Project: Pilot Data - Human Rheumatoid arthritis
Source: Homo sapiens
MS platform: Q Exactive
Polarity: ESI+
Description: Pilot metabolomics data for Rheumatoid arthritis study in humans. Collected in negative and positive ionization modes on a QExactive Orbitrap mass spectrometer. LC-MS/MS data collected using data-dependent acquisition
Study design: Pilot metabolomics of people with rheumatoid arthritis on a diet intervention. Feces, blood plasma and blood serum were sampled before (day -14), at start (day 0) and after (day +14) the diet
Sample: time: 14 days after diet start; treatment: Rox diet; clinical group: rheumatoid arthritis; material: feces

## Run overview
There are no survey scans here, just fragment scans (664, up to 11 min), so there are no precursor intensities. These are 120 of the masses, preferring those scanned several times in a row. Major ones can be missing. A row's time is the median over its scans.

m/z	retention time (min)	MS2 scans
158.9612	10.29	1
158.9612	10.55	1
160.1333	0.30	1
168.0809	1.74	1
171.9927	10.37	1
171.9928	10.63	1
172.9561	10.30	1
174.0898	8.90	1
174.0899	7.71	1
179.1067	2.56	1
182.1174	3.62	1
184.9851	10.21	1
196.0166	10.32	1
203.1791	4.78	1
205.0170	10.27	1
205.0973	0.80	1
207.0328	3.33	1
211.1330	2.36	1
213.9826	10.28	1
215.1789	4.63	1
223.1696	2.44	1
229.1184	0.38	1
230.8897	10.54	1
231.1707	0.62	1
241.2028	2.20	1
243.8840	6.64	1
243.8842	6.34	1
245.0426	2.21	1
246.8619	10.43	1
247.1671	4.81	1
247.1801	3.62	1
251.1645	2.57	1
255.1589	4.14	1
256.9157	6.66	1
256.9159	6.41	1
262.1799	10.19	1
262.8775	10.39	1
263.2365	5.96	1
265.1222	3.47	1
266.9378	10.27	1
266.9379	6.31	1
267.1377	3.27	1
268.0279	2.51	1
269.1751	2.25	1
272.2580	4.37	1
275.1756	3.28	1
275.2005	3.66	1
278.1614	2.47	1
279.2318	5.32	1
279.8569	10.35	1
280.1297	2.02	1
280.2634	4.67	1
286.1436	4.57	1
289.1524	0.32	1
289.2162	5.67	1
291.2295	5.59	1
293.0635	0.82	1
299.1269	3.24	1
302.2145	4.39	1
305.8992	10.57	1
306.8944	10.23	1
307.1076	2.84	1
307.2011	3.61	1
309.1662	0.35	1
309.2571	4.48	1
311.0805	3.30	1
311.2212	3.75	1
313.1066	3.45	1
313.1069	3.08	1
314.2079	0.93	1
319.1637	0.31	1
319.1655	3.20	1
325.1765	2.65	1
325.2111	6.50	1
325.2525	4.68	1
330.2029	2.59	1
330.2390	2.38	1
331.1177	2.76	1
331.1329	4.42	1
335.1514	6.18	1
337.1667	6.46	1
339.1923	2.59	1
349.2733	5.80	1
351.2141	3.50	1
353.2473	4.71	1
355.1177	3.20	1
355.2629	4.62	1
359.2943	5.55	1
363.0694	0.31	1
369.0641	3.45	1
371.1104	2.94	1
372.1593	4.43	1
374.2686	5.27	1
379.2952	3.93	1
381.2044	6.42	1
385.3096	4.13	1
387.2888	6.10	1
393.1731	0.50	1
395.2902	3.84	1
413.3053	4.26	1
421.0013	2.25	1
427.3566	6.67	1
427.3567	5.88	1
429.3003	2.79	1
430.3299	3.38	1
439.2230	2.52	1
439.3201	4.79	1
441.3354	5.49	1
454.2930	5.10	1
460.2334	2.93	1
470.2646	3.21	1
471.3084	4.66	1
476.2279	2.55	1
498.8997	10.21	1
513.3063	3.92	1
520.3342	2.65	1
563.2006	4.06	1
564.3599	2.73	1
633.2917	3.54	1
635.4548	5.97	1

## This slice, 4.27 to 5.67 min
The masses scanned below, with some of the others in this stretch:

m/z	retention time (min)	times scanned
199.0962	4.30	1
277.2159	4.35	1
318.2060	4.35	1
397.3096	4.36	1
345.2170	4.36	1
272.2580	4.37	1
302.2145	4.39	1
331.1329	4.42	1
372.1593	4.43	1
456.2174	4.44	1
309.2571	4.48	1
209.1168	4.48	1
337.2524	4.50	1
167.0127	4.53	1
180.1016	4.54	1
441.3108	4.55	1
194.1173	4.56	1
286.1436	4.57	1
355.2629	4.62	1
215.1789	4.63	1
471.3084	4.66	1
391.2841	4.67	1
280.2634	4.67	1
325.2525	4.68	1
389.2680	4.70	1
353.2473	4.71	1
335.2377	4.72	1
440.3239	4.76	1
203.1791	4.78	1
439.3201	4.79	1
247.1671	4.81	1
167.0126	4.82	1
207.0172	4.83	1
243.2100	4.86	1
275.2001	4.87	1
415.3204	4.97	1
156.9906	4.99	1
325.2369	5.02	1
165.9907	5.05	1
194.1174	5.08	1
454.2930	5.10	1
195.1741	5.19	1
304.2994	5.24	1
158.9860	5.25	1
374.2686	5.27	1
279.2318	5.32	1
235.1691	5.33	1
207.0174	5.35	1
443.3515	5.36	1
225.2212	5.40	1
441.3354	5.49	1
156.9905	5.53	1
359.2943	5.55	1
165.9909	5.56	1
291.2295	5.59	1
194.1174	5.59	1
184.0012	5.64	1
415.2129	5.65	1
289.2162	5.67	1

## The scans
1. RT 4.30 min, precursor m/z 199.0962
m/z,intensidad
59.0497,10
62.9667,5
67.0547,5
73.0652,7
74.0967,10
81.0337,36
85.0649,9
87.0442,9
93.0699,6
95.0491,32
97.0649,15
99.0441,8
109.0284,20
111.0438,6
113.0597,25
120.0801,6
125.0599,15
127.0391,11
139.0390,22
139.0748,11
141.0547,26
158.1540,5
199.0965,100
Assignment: Losses from the precursor: C2H4O2 to 139.0748, C5H8O4 to 67.0547. By mass alone: 127.0391 C6H7O3+, 125.0599 C7H9O2+, 120.0801 C8H10N+, 97.0649 C6H9O+, 93.0699 C7H9+, 87.0442 C4H7O2+, 85.0649 C5H9O+, 81.0337 C5H5O+, 73.0652 C4H9O+, 67.0547 C5H7+, 59.0497 C3H7O+.

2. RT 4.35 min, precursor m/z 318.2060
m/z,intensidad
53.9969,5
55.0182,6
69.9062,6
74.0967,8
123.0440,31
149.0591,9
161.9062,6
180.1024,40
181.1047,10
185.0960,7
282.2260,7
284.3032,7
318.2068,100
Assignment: Tentative composition C19H28NO3+. Confidence 0.85.
Assigned peaks: 53.9969 C2NO+ | 55.0182 C3H3O+ | 74.0967 C4H12N+ | 123.0440 C7H7O2+ | 149.0591 C9H9O2+ | 180.1024 C10H14NO2+ | 185.0960 C13H13O+ | 318.2068 C19H28NO3+ precursor

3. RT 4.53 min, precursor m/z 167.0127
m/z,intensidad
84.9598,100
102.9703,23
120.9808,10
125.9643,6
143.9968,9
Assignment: Likely inorganic or metal-containing ion. Confidence 0.80.

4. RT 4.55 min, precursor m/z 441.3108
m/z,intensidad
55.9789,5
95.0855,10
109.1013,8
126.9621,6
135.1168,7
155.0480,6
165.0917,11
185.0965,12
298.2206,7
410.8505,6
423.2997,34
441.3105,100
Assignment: Losses from the precursor: H2O to 423.2997. Ranked ion formulas (unconfirmed): C27H41N2O3+ 0.82. If right, neutral C27H40N2O3, [M+H]+. Under C27H41N2O3+: fragment formulas: 423.2997 C27H39N2O2+, 185.0965 C13H13O+, 165.0917 C10H13O2+, 135.1168 C10H15+, 109.1013 C8H13+, 95.0855 C7H11+.

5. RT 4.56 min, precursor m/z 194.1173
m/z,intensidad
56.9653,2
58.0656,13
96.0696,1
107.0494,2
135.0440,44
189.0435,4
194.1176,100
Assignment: [M]+ of C11H16NO2; best candidate, uncertain: (4-carboxyphenyl)methyl-trimethylazanium, C[N+](C)(C)Cc1ccc(C(=O)O)cc1. Confidence 0.57.
Candidates for C11H16NO2 [M]+, with the chance of each: (4-carboxyphenyl)methyl-trimethylazanium, C[N+](C)(C)Cc1ccc(C(=O)O)cc1: 0.57 | (3-carboxyphenyl)methyl-trimethylazanium, C[N+](C)(C)Cc1cccc(C(=O)O)c1: 0.06 | none of these: 0.37
Assigned peaks: 58.0656 C3H8N+ | 135.0440 C8H7O2+ | 194.1176 C11H16NO2+ precursor

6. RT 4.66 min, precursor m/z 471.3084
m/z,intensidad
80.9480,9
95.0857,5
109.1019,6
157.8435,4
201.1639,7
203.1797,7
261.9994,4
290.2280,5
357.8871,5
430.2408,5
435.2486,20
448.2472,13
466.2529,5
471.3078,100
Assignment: Composition C27H44NaO5+; not identified further. Another ion of the same compound would help confirm this.

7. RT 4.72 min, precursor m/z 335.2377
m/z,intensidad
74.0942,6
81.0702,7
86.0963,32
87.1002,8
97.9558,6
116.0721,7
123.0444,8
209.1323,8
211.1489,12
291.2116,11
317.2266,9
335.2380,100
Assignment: Losses from the precursor: H2O to 317.2266. By mass alone: 123.0444 C7H7O2+, 86.0963 C5H12N+, 81.0702 C6H9+.

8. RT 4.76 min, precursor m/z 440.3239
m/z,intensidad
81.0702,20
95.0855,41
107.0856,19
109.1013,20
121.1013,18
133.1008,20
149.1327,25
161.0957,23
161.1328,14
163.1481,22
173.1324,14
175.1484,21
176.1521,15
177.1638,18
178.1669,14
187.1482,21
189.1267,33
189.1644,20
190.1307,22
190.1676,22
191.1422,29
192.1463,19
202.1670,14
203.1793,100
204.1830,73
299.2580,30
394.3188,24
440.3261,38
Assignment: Composition C29H43O3+; not identified further. The selected precursor is its M+1 isotope peak. Confidence 0.92.

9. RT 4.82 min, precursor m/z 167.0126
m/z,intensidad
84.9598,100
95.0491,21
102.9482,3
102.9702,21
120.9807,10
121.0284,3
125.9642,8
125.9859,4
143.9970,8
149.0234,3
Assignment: Likely inorganic or metal-containing ion. Confidence 0.80.

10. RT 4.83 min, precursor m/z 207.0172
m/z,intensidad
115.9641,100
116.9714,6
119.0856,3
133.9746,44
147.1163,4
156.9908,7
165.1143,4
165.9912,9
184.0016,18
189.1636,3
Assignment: Likely inorganic or metal-containing ion. This scan alone may not settle the call. Confidence 0.78.

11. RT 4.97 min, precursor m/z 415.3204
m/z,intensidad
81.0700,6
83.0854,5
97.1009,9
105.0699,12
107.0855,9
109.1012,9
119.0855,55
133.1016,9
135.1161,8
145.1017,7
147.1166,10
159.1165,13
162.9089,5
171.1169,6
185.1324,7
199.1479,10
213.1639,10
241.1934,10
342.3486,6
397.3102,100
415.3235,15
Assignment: Tentatively trihydroxycholestanoic acid, CC(CCCC(C)C1CCC2C3C(O)CC4CC(O)CCC4(C)C3CC(O)C12C)C(=O)O or a related isomer (C27H46O5, [M+H-2H2O]+). Confidence 0.64.
Candidates for C27H46O5 [M+H-2H2O]+, with the chance of each: trihydroxycholestanoic acid, CC(CCCC(C)C1CCC2C3C(O)CC4CC(O)CCC4(C)C3CC(O)C12C)C(=O)O: 0.16 | CCC1C(O)C2C(CC(O)C3(C)C(C(C)CC(C)C(=O)O)CCC23)C2(C)CCC(O)CC12: 0.03 | none of these: 0.81
Assigned peaks: 81.0700 C6H9+ | 83.0854 C6H11+ | 97.1009 C7H13+ | 105.0699 C8H9+ | 107.0855 C8H11+ | 109.1012 C8H13+ | 119.0855 C9H11+ | 133.1016 C10H13+ | 135.1161 C10H15+ | 145.1017 C11H13+ | 147.1166 C11H15+ | 159.1165 C12H15+ | 171.1169 C13H15+ | 185.1324 C14H17+ | 199.1479 C15H19+ | 213.1639 C16H21+ | 397.3102 C27H41O2+ | 415.3235 C27H43O3+ precursor

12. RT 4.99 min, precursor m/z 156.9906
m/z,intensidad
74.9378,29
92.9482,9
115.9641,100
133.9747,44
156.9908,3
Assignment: Likely inorganic or metal-containing ion. Confidence 0.80.

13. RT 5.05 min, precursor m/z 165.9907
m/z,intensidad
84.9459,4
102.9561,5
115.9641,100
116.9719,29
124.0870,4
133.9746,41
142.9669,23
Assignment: Likely inorganic or metal-containing ion. Confidence 0.80.

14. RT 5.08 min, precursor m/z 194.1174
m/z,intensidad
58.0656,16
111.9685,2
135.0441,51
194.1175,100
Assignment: [M]+ of C11H16NO2; best candidate, uncertain: (4-carboxyphenyl)methyl-trimethylazanium, C[N+](C)(C)Cc1ccc(C(=O)O)cc1. Confidence 0.58.
Candidates for C11H16NO2 [M]+, with the chance of each: (4-carboxyphenyl)methyl-trimethylazanium, C[N+](C)(C)Cc1ccc(C(=O)O)cc1: 0.58 | (3-carboxyphenyl)methyl-trimethylazanium, C[N+](C)(C)Cc1cccc(C(=O)O)c1: 0.06 | none of these: 0.36
Assigned peaks: 58.0656 C3H8N+ | 135.0441 C8H7O2+ | 194.1175 C11H16NO2+ precursor

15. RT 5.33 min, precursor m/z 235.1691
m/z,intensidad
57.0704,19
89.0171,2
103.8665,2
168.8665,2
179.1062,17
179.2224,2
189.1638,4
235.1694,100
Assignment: Tentatively 3,5-Ditert-butyl-4-hydroxybenzaldehyde, CC(C)(C)c1cc(C=O)cc(C(C)(C)C)c1O or a related isomer (C15H22O2, [M+H]+). Confidence 0.61.
Candidates for C15H22O2 [M+H]+, with the chance of each: 3,5-Ditert-butyl-4-hydroxybenzaldehyde, CC(C)(C)c1cc(C=O)cc(C(C)(C)C)c1O: 0.48 | 3,5-Di-tert-butylsalicylaldehyde, CC(C)(C)c1cc(C=O)c(O)c(C(C)(C)C)c1: 0.08 | none of these: 0.44
Assigned peaks: 57.0704 C4H9+ | 179.1062 C11H15O2+ | 189.1638 C14H21+ | 235.1694 C15H23O2+ precursor

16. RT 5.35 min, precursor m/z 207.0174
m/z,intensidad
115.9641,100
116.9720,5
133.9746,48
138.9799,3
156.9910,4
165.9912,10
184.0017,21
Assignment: Likely inorganic or metal-containing ion. This scan alone may not settle the call. Confidence 0.78.

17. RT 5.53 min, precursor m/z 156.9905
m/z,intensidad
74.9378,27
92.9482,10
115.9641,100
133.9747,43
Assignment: Likely inorganic or metal-containing ion. Confidence 0.80.

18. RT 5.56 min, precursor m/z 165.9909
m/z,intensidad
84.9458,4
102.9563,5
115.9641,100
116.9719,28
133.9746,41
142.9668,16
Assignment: Likely inorganic or metal-containing ion. Confidence 0.80.

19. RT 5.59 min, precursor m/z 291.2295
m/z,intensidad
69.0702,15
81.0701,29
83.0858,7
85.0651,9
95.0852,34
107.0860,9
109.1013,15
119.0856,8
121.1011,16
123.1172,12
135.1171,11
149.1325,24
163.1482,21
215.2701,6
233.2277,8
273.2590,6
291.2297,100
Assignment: Tentative composition C17H32NaO2+. Another ion of the same compound would help confirm this. Confidence 0.89.
Assigned peaks: 69.0702 C5H9+ | 81.0701 C6H9+ | 83.0858 C6H11+ | 85.0651 C5H9O+ | 95.0852 C7H11+ | 107.0860 C8H11+ | 109.1013 C8H13+ | 119.0856 C9H11+ | 121.1011 C9H13+ | 123.1172 C9H15+ | 135.1171 C10H15+ | 149.1325 C11H17+ | 163.1482 C12H19+ | 233.2277 C17H29+ | 291.2297 C17H32NaO2+ precursor

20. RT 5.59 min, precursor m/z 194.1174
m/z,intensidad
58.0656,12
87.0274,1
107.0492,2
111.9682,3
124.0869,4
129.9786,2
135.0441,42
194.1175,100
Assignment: [M]+ of C11H16NO2; best candidate, uncertain: (4-carboxyphenyl)methyl-trimethylazanium, C[N+](C)(C)Cc1ccc(C(=O)O)cc1. Confidence 0.58.
Candidates for C11H16NO2 [M]+, with the chance of each: (4-carboxyphenyl)methyl-trimethylazanium, C[N+](C)(C)Cc1ccc(C(=O)O)cc1: 0.58 | (3-carboxyphenyl)methyl-trimethylazanium, C[N+](C)(C)Cc1cccc(C(=O)O)c1: 0.06 | none of these: 0.36
Assigned peaks: 58.0656 C3H8N+ | 107.0492 C7H7O+ | 135.0441 C8H7O2+ | 194.1175 C11H16NO2+ precursor

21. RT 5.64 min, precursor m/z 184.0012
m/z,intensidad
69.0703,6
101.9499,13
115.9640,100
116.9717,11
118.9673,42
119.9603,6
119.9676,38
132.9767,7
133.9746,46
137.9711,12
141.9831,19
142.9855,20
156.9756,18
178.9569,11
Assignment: Likely inorganic or metal-containing ion. Confidence 0.80.

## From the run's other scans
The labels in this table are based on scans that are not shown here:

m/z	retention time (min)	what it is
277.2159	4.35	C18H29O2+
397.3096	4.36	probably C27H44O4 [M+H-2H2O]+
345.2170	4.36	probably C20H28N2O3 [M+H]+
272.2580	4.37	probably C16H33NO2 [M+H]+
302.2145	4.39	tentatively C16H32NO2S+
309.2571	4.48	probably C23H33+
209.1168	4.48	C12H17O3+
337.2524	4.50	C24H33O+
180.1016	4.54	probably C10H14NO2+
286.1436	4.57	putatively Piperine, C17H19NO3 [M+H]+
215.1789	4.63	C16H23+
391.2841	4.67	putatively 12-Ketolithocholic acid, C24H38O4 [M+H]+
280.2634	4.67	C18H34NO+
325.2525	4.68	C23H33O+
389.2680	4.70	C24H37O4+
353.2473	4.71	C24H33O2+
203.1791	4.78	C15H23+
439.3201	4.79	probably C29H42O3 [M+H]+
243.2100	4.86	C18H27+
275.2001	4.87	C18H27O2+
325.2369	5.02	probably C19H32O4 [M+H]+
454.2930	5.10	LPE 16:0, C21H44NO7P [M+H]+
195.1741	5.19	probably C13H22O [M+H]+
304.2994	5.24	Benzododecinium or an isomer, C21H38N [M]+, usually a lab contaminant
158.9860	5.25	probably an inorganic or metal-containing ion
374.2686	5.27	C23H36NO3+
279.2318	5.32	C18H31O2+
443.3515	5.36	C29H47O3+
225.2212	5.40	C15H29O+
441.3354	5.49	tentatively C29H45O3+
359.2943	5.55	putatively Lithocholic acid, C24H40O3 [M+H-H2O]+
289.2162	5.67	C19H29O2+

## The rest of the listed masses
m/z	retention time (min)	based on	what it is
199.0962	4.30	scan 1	unknown
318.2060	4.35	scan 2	tentatively C19H28NO3+
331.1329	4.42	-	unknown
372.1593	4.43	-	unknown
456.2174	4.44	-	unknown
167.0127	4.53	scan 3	probably an inorganic or metal-containing ion
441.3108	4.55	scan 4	unknown
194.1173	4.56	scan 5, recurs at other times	tentatively (4-carboxyphenyl)methyl-trimethylazanium, C11H16NO2 [M]+, usually a lab contaminant (perhaps background, or a peak's tail)
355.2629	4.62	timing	probably [M+H-2H2O]+ of the molecule that gives 391.2841 (putatively 12-Ketolithocholic acid)
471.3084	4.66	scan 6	probably C27H44NaO5+
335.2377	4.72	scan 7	unknown
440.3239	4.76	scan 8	perhaps an isotope peak of C29H43O3+
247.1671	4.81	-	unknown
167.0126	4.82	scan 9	probably an inorganic or metal-containing ion
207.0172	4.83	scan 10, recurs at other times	probably an inorganic or metal-containing ion (perhaps background, or a peak's tail)
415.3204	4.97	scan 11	tentatively trihydroxycholestanoic acid or an isomer, C27H46O5 [M+H-2H2O]+
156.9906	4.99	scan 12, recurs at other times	probably an inorganic or metal-containing ion (perhaps background, or a peak's tail)
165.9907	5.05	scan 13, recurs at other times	probably an inorganic or metal-containing ion (perhaps background, or a peak's tail)
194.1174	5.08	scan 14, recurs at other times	tentatively (4-carboxyphenyl)methyl-trimethylazanium, C11H16NO2 [M]+, usually a lab contaminant (perhaps background, or a peak's tail)
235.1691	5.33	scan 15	tentatively 3,5-Ditert-butyl-4-hydroxybenzaldehyde or an isomer, C15H22O2 [M+H]+, usually a lab contaminant
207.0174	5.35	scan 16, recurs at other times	probably an inorganic or metal-containing ion (perhaps background, or a peak's tail)
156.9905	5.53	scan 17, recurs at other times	probably an inorganic or metal-containing ion (perhaps background, or a peak's tail)
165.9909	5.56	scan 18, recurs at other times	probably an inorganic or metal-containing ion (perhaps background, or a peak's tail)
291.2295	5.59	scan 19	tentatively C17H32NaO2+
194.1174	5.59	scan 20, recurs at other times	tentatively (4-carboxyphenyl)methyl-trimethylazanium, C11H16NO2 [M]+, usually a lab contaminant (perhaps background, or a peak's tail)
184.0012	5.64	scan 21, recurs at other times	probably an inorganic or metal-containing ion (perhaps background, or a peak's tail)
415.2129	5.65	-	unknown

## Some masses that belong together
- At 4.67 min, 2 masses probably come from one molecule, putatively 12-Ketolithocholic acid (C24H38O4): 391.2841 [M+H]+ and 355.2629 [M+H-2H2O]+.